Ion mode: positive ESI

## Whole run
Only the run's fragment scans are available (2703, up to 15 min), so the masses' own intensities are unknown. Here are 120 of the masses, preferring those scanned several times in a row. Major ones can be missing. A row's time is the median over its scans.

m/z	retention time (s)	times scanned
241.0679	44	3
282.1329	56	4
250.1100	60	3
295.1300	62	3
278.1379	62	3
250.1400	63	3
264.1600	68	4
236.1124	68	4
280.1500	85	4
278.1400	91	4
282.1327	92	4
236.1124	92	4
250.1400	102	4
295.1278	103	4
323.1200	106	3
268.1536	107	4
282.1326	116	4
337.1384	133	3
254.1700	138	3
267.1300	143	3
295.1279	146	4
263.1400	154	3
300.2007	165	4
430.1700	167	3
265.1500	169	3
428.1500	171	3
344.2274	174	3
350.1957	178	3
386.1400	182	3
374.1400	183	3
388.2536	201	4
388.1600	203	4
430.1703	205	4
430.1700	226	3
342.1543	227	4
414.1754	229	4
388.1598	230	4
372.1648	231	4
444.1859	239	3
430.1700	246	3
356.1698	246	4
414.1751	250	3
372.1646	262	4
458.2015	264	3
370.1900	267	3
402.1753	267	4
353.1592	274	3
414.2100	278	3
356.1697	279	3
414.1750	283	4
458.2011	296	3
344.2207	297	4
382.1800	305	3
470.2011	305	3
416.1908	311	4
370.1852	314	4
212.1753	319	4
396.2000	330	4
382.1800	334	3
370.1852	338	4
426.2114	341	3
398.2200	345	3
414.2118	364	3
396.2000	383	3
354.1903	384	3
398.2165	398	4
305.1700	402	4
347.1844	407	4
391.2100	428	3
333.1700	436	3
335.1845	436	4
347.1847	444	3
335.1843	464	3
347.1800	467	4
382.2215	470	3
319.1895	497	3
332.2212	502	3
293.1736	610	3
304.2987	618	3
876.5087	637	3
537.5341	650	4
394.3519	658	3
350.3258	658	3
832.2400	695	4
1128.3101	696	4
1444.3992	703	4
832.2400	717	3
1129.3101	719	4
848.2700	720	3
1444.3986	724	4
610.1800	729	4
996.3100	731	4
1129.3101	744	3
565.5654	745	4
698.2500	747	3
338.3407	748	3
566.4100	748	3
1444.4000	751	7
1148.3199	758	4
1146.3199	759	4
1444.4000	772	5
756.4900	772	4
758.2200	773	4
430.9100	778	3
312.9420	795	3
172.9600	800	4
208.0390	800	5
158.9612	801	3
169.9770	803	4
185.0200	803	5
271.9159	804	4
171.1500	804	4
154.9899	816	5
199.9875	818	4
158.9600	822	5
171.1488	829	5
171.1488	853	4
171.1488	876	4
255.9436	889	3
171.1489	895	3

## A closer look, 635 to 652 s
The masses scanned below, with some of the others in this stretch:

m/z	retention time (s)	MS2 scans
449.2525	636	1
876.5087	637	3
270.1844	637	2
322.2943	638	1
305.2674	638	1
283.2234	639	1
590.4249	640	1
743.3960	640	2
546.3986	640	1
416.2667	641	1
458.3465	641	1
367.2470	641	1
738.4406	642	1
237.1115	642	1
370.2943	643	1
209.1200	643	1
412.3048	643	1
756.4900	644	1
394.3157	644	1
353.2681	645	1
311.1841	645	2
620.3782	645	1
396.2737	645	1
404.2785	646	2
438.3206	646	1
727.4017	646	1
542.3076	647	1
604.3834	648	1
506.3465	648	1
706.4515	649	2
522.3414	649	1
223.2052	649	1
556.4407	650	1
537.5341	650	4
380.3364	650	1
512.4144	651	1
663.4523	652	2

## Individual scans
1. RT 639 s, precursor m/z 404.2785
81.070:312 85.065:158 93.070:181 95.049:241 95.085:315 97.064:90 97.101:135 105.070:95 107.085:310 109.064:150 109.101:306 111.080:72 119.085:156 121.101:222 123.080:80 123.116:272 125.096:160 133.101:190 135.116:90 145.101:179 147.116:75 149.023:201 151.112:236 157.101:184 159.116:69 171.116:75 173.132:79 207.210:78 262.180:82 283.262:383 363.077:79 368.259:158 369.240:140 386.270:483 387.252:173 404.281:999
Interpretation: The ion is C24H38NO4+. (p = 0.99).
Peak formulas, by exact mass:
  81.070 = C6H9+
  85.065 = C5H9O+
  93.070 = C7H9+
  95.049 = C6H7O+
  95.085 = C7H11+
  97.064 = C6H9O+
  97.101 = C7H13+
  105.070 = C8H9+
  107.085 = C8H11+
  109.064 = C7H9O+
  109.101 = C8H13+
  111.080 = C7H11O+
  119.085 = C9H11+
  123.080 = C8H11O+
  123.116 = C9H15+
  125.096 = C8H13O+
  135.116 = C10H15+
  147.116 = C11H15+
  149.023 = C8H5O3+
  151.112 = C10H15O+
  157.101 = C12H13+
  159.116 = C12H15+
  171.116 = C13H15+
  173.132 = C13H17+
  207.210 = C15H27+
  262.180 = C16H24NO2+
  283.262 = C18H35O2+
  368.259 = C24H34NO2+ (loss of 2 H2O)
  387.252 = C24H35O4+ (loss of NH3)
  404.281 = C24H38NO4+ precursor

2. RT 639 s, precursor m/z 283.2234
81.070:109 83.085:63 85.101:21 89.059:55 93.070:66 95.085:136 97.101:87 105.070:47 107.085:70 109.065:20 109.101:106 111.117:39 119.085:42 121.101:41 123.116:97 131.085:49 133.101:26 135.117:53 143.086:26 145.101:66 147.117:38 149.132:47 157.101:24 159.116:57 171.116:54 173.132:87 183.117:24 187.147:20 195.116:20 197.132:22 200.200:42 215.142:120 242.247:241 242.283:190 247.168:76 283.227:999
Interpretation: By mass alone: 89.059 C4H9O2+, 85.101 C6H13+, 83.085 C6H11+, 81.070 C6H9+.

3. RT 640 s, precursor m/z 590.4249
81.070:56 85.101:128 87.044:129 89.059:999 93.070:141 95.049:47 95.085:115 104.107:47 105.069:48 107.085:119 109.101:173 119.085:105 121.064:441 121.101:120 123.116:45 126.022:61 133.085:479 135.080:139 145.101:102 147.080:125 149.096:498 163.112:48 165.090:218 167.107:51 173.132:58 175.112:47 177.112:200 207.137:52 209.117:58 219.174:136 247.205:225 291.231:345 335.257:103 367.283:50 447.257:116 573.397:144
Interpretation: [M+NH4]+ of C31H56O9; a weak lead is CCCCCCCCCc1ccc(OCCOCCOCCOCCOCCOCCOCCOCCO)cc1 or something close to it. (p = 0.51).
Peak formulas, by exact mass:
  81.070 = C6H9+
  85.101 = C6H13+
  87.044 = C4H7O2+
  93.070 = C7H9+
  95.049 = C6H7O+
  95.085 = C7H11+
  105.069 = C8H9+
  107.085 = C8H11+
  109.101 = C8H13+
  119.085 = C9H11+
  121.064 = C8H9O+
  123.116 = C9H15+
  135.080 = C9H11O+
  147.080 = C10H11O+
  149.096 = C10H13O+
  163.112 = C11H15O+
  165.090 = C10H13O2+
  167.107 = C10H15O2+
  173.132 = C13H17+
  175.112 = C12H15O+
  207.137 = C13H19O2+
  209.117 = C12H17O3+
  219.174 = C15H23O+
  247.205 = C17H27O+
  291.231 = C19H31O2+
  367.283 = C22H39O4+
  447.257 = C22H39O9+
  573.397 = C31H57O9+ (loss of NH3)
Chance of each structure for C31H56O9 [M+NH4]+:
  CCCCCCCCCc1ccc(OCCOCCOCCOCCOCCOCCOCCOCCO)cc1 (9%)
  CCCCCCC(C)(C)c1ccc(OCCOCCOCCOCCOCCOCCOCCOCCO)cc1 (6%)
  CCCCCCCCCc1ccccc1OCCOCCOCCOCCOCCOCCOCCOCCO (3%)
  none of these (82%)

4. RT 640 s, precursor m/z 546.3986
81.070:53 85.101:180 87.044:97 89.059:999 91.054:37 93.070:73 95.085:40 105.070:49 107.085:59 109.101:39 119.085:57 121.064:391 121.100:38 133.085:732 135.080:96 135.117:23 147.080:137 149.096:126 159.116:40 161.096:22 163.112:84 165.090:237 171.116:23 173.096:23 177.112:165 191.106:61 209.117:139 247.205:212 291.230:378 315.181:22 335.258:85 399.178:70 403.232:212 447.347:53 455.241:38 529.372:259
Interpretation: [M+NH4]+ of C29H52O8; a weak lead is CCCCCCCCCc1ccc(OCCOCCOCCOCCOCCOCCOCCO)cc1 or something close to it. (p = 0.52). Likely class: Benzene and substituted derivatives.
Peak formulas, by exact mass:
  81.070 = C6H9+
  85.101 = C6H13+
  87.044 = C4H7O2+
  93.070 = C7H9+
  95.085 = C7H11+
  105.070 = C8H9+
  107.085 = C8H11+
  119.085 = C9H11+
  121.064 = C8H9O+
  135.080 = C9H11O+
  147.080 = C10H11O+
  149.096 = C10H13O+
  163.112 = C11H15O+
  165.090 = C10H13O2+
  191.106 = C12H15O2+
  209.117 = C12H17O3+
  247.205 = C17H27O+
  291.230 = C19H31O2+
  403.232 = C20H35O8+
  447.347 = C28H47O4+
  529.372 = C29H53O8+ (loss of NH3)
Chance of each structure for C29H52O8 [M+NH4]+:
  CCCCCCCCCc1ccc(OCCOCCOCCOCCOCCOCCOCCO)cc1 (22%)
  CCCCCCC(C)(C)c1ccc(OCCOCCOCCOCCOCCOCCOCCO)cc1 (18%)
  none of these (60%)

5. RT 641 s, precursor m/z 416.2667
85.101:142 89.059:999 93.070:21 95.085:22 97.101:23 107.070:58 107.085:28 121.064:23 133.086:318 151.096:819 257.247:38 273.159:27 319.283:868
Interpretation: [M+NH4]+ of C18H38O7S; a weak lead is 2-[2-(2-dodecoxyethoxy)ethoxy]ethyl hydrogen sulfate, CCCCCCCCCCCCOCCOCCOCCOS(=O)(=O)O or something close to it. (p = 0.70). Likely class: Organic sulfuric acids and derivatives.
Peak formulas, by exact mass:
  85.101 = C6H13+
  89.059 = C4H9O2+
  107.070 = C4H11O3+
  151.096 = C6H15O4+
  319.283 = C18H39O4+ (loss of H3NO3S)

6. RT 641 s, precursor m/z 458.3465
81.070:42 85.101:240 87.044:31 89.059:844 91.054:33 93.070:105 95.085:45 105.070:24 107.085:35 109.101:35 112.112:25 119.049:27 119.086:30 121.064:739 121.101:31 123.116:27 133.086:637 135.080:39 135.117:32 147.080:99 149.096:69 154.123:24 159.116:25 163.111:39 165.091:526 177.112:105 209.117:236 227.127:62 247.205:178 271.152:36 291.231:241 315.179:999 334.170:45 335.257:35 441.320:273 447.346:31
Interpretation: Likely formula C25H44O6 ([M+NH4]+, ion C25H48NO6+). (p = 1.00). Likely class: Benzene and substituted derivatives.
Peak formulas, by exact mass:
  81.070 = C6H9+
  85.101 = C6H13+
  93.070 = C7H9+
  95.085 = C7H11+
  121.064 = C8H9O+
  147.080 = C10H11O+
  149.096 = C10H13O+
  165.091 = C10H13O2+
  209.117 = C12H17O3+
  227.127 = C12H19O4+
  247.205 = C17H27O+
  315.179 = C16H27O6+
  441.320 = C25H45O6+ (loss of NH3)
Chance of each structure for C25H44O6 [M+NH4]+:
  CCCCCCC(C)(C)c1ccc(OCCOCCOCCOCCOCCO)cc1 (28%)
  CCCCCCCCCc1ccc(OCCOCCOCCOCCOCCO)cc1 (14%)
  none of these (58%)

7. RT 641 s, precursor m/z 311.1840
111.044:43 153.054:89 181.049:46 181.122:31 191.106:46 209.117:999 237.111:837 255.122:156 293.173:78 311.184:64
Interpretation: Best ion formula, uncertain: C17H27O5+. (p = 0.83).
Peak formulas, by exact mass:
  111.044 = C6H7O2+
  153.054 = C8H9O3+
  181.049 = C9H9O4+
  191.106 = C12H15O2+
  209.117 = C12H17O3+
  237.111 = C13H17O4+ (loss of C4H10O)
  255.122 = C13H19O5+ (loss of C4H8)
  293.173 = C17H25O4+ (loss of H2O)
  311.184 = C17H27O5+ precursor

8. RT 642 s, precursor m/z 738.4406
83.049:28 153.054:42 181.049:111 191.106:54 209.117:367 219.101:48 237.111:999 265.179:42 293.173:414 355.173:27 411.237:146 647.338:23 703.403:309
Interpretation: Losses from the precursor: H2O + NH3 to 703.403. Ranked ion formulas (unconfirmed): C39H64NO12+, score 0.77. Under C39H64NO12+: fragment formulas: 703.403 C39H59O11+, 411.237 C22H35O7+, 293.173 C17H25O4+, 265.179 C16H25O3+, 237.111 C13H17O4+, 219.101 C13H15O3+, 209.117 C12H17O3+, 191.106 C12H15O2+, 181.049 C9H9O4+, 153.054 C8H9O3+.

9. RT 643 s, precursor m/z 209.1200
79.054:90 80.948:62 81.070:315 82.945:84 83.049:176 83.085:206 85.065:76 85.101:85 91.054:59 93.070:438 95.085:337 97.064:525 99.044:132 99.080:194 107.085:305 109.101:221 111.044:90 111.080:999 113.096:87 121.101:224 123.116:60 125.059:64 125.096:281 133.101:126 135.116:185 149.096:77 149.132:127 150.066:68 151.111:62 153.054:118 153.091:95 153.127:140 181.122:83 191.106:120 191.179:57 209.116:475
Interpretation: Ranked ion formulas (unconfirmed): C9H21O3S+, score 0.75. Top candidate: [M+H]+ of C9H20O3S. Under C9H21O3S+: assigned product ions: 125.096 C8H13O+, 123.116 C9H15+, 113.096 C7H13O+, 111.080 C7H11O+, 109.101 C8H13+, 107.085 C8H11+, 99.080 C6H11O+, 99.044 C5H7O2+, 97.064 C6H9O+, 95.085 C7H11+, 93.070 C7H9+, 91.054 C7H7+, 85.101 C6H13+, 85.065 C5H9O+, 83.085 C6H11+, 83.049 C5H7O+, 81.070 C6H9+, 79.054 C6H7+.

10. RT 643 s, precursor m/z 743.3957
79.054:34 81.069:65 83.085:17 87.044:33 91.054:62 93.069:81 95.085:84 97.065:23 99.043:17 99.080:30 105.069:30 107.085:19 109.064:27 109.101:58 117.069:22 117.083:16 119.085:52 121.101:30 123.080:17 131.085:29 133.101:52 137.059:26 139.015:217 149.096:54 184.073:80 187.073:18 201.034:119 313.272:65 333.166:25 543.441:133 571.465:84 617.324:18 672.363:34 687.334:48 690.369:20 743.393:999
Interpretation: Losses from the precursor: C4H8 to 687.334. By mass alone: 149.096 C10H13O+, 131.085 C10H11+, 123.080 C8H11O+, 119.085 C9H11+, 117.069 C9H9+, 109.101 C8H13+, 109.064 C7H9O+, 107.085 C8H11+, 105.069 C8H9+, 99.080 C6H11O+, 99.043 C5H7O2+, 97.065 C6H9O+, 95.085 C7H11+, 93.069 C7H9+, 91.054 C7H7+, 87.044 C4H7O2+, 83.085 C6H11+, 81.069 C6H9+, 79.054 C6H7+.

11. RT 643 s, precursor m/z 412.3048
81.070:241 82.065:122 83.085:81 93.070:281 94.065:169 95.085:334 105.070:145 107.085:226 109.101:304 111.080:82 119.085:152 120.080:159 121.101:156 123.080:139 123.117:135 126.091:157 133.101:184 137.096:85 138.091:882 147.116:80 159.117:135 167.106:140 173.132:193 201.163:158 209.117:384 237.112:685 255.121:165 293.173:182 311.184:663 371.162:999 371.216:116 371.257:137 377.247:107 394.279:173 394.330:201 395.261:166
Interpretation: Best ion formula, uncertain: C23H42NO5+. (p = 0.52).
Peak formulas, by exact mass:
  81.070 = C6H9+
  83.085 = C6H11+
  93.070 = C7H9+
  95.085 = C7H11+
  105.070 = C8H9+
  107.085 = C8H11+
  109.101 = C8H13+
  111.080 = C7H11O+
  119.085 = C9H11+
  123.080 = C8H11O+
  123.117 = C9H15+
  137.096 = C9H13O+
  147.116 = C11H15+
  159.117 = C12H15+
  167.106 = C10H15O2+
  173.132 = C13H17+
  201.163 = C15H21+
  209.117 = C12H17O3+
  255.121 = C13H19O5+
  311.184 = C17H27O5+

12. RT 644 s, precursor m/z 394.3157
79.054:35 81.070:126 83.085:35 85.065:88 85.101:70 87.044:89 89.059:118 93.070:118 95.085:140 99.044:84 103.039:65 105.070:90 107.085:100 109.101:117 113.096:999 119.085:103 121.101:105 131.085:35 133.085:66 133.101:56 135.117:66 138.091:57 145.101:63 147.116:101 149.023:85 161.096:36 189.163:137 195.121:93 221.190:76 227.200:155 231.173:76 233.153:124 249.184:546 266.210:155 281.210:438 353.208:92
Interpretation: Likely formula C20H40O6 ([M+NH4]+, ion C20H44NO6+). A better scan would help confirm this. (p = 0.73).
Peak formulas, by exact mass:
  81.070 = C6H9+
  85.065 = C5H9O+
  85.101 = C6H13+
  87.044 = C4H7O2+
  89.059 = C4H9O2+
  93.070 = C7H9+
  95.085 = C7H11+
  99.044 = C5H7O2+
  103.039 = C4H7O3+
  105.070 = C8H9+
  107.085 = C8H11+
  109.101 = C8H13+
  113.096 = C7H13O+
  119.085 = C9H11+
  135.117 = C10H15+
  147.116 = C11H15+
  189.163 = C14H21+
  195.121 = C8H19O5+
  281.210 = C17H29O3+
Chance of each structure for C20H40O6 [M+NH4]+:
  2-[2-[2-(2-hydroxyethoxy)ethoxy]ethoxy]ethyl dodecanoate, CCCCCCCCCCCC(=O)OCCOCCOCCOCCO (19%)
  none of these (81%)

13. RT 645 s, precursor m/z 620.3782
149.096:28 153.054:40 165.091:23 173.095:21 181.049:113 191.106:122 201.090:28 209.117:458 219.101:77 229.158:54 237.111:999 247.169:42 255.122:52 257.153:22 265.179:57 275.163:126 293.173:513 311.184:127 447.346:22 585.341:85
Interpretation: Best ion formula, uncertain: C34H54NO9+. (p = 0.55).
Peak formulas, by exact mass:
  181.049 = C9H9O4+
  191.106 = C12H15O2+
  209.117 = C12H17O3+
  219.101 = C13H15O3+
  229.158 = C16H21O+
  237.111 = C13H17O4+
  247.169 = C16H23O2+
  255.122 = C13H19O5+
  265.179 = C16H25O3+
  275.163 = C17H23O3+
  293.173 = C17H25O4+
  311.184 = C17H27O5+
  585.341 = C34H49O8+ (loss of H2O + NH3)

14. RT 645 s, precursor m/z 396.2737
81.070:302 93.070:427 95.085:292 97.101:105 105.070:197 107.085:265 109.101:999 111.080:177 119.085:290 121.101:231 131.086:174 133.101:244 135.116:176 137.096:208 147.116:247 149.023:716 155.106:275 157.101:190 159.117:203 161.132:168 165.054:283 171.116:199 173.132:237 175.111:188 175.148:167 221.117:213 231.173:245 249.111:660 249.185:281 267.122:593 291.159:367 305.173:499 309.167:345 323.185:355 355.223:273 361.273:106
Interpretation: Likely formula C22H34O5 ([M+NH4]+, ion C22H38NO5+). (p = 0.87).
Peak formulas, by exact mass:
  81.070 = C6H9+
  93.070 = C7H9+
  95.085 = C7H11+
  97.101 = C7H13+
  105.070 = C8H9+
  107.085 = C8H11+
  109.101 = C8H13+
  111.080 = C7H11O+
  119.085 = C9H11+
  131.086 = C10H11+
  135.116 = C10H15+
  137.096 = C9H13O+
  147.116 = C11H15+
  149.023 = C8H5O3+
  155.106 = C9H15O2+
  157.101 = C12H13+
  159.117 = C12H15+
  161.132 = C12H17+
  165.054 = C9H9O3+
  171.116 = C13H15+
  173.132 = C13H17+
  175.111 = C12H15O+
  175.148 = C13H19+
  221.117 = C13H17O3+
  231.173 = C16H23O+
  249.185 = C16H25O2+
  267.122 = C14H19O5+
  323.185 = C18H27O5+ (loss of C4H11N)

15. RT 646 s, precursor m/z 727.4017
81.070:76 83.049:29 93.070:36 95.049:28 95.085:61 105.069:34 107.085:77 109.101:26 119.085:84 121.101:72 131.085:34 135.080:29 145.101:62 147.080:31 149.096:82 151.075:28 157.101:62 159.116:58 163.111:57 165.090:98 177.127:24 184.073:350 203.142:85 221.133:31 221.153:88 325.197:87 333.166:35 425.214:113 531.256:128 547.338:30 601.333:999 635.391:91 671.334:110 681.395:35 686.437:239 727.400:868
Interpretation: By mass alone: 163.111 C11H15O+, 159.116 C12H15+, 157.101 C12H13+, 149.096 C10H13O+, 119.085 C9H11+, 107.085 C8H11+, 95.085 C7H11+, 81.070 C6H9+. Ranked ion formulas (unconfirmed): C39H60NaO11+, score 0.27.

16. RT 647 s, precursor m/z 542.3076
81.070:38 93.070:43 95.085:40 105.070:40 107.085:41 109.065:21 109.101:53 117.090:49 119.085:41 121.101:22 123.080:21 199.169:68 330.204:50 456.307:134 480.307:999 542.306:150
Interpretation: Best ion formula, uncertain: C29H45NNaO7+. (p = 0.62).
Peak formulas, by exact mass:
  93.070 = C7H9+
  95.085 = C7H11+
  107.085 = C8H11+
  109.101 = C8H13+
  117.090 = C6H13O2+
  119.085 = C9H11+
  199.169 = C12H23O2+
  330.204 = C18H29NNaO3+
  456.307 = C26H43NNaO4+ (loss of C3H2O3)
  480.307 = C28H43NNaO4+ (loss of CH2O3)
  542.306 = C29H45NNaO7+ precursor

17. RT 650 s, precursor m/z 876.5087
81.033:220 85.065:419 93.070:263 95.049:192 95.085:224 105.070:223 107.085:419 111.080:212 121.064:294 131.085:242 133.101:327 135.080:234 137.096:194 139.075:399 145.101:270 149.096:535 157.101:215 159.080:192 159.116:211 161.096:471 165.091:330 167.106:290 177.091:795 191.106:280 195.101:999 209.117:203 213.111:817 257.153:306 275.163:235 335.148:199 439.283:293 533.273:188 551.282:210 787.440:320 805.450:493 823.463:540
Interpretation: [M+NH4]+ of C47H70O14; a weak lead is CC1=CC(C)CC2(C)CCC(O2)C23CCC(C)(CC(O2)C2OC(C)(CC2=O)C2OC4(CCCC(O4)C(C)C(=O)OC4CC(C5(O)OCCC(C)C5O)OC4C=C1)CCC2O)O3 or something close to it. (p = 0.51).
Peak formulas, by exact mass:
  81.033 = C5H5O+
  85.065 = C5H9O+
  93.070 = C7H9+
  95.049 = C6H7O+
  95.085 = C7H11+
  105.070 = C8H9+
  107.085 = C8H11+
  111.080 = C7H11O+
  121.064 = C8H9O+
  131.085 = C10H11+
  135.080 = C9H11O+
  137.096 = C9H13O+
  139.075 = C8H11O2+
  149.096 = C10H13O+
  157.101 = C12H13+
  159.080 = C11H11O+
  159.116 = C12H15+
  161.096 = C11H13O+
  165.091 = C10H13O2+
  167.106 = C10H15O2+
  177.091 = C11H13O2+
  191.106 = C12H15O2+
  195.101 = C11H15O3+
  209.117 = C12H17O3+
  213.111 = C11H17O4+
  257.153 = C17H21O2+
  275.163 = C17H23O3+
  335.148 = C18H23O6+
  439.283 = C28H39O4+
  533.273 = C29H41O9+
  551.282 = C29H43O10+
  787.440 = C47H63O10+
  805.450 = C47H65O11+
  823.463 = C47H67O12+ (loss of 2 H2O + NH3)

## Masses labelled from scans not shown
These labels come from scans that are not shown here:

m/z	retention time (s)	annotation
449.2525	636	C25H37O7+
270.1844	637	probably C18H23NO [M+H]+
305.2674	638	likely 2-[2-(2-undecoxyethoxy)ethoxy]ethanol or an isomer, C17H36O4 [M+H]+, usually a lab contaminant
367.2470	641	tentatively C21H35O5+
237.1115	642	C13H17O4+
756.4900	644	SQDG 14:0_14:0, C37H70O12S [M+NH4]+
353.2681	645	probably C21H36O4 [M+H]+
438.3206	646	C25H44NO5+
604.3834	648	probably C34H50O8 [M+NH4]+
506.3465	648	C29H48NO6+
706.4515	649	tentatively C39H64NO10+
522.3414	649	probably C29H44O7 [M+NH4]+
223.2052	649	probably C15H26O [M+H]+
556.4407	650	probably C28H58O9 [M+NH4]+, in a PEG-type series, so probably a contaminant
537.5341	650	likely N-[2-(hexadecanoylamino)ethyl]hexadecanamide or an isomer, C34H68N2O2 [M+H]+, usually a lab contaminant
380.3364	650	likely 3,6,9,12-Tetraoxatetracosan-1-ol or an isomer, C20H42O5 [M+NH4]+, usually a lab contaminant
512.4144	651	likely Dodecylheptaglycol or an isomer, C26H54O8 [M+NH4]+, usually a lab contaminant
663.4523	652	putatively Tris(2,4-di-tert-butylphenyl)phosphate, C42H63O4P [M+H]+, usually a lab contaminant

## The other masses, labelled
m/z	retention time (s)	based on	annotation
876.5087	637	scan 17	tentatively CC1=CC(C)CC2(C)CCC(O2)C23CCC(C)(CC(O2)C2OC(C)(CC2=O)C2OC4(CCCC(O4)C(C)C(=O)OC4CC(C5(O)OCCC(C)C5O)OC4C=C1)CCC2O)O3 or an isomer, C47H70O14 [M+NH4]+
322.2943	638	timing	probably [M+NH4]+ of the molecule that gives 305.2674 (likely 2-[2-(2-undecoxyethoxy)ethoxy]ethanol or an isomer), usually a lab contaminant
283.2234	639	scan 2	unassigned
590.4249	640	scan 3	tentatively CCCCCCCCCc1ccc(OCCOCCOCCOCCOCCOCCOCCOCCO)cc1 or an isomer, C31H56O9 [M+NH4]+, usually a lab contaminant
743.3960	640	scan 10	unassigned
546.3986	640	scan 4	tentatively CCCCCCCCCc1ccc(OCCOCCOCCOCCOCCOCCOCCO)cc1 or an isomer, C29H52O8 [M+NH4]+, usually a lab contaminant
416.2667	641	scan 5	tentatively 2-[2-(2-dodecoxyethoxy)ethoxy]ethyl hydrogen sulfate or an isomer, C18H38O7S [M+NH4]+, usually a lab contaminant
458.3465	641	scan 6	probably C25H44O6 [M+NH4]+
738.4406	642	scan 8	unassigned
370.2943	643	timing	probably [M+NH4]+ of the molecule that gives 353.2681 (C21H36O4)
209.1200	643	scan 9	unassigned
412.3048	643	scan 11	tentatively C23H42NO5+
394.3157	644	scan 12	probably C20H40O6 [M+NH4]+
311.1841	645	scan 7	tentatively C17H27O5+
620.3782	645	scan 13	tentatively C34H54NO9+
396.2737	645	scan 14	probably C22H34O5 [M+NH4]+
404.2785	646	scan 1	C24H38NO4+
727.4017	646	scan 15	unassigned
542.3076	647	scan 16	tentatively C29H45NNaO7+

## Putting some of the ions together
- At 638 s, 2 masses probably come from one molecule, likely 2-[2-(2-undecoxyethoxy)ethoxy]ethanol or an isomer (C17H36O4), usually a lab contaminant: 305.2674 [M+H]+ and 322.2943 [M+NH4]+.
- At 645 s, 2 masses probably come from one molecule, C21H36O4: 353.2681 [M+H]+ and 370.2943 [M+NH4]+.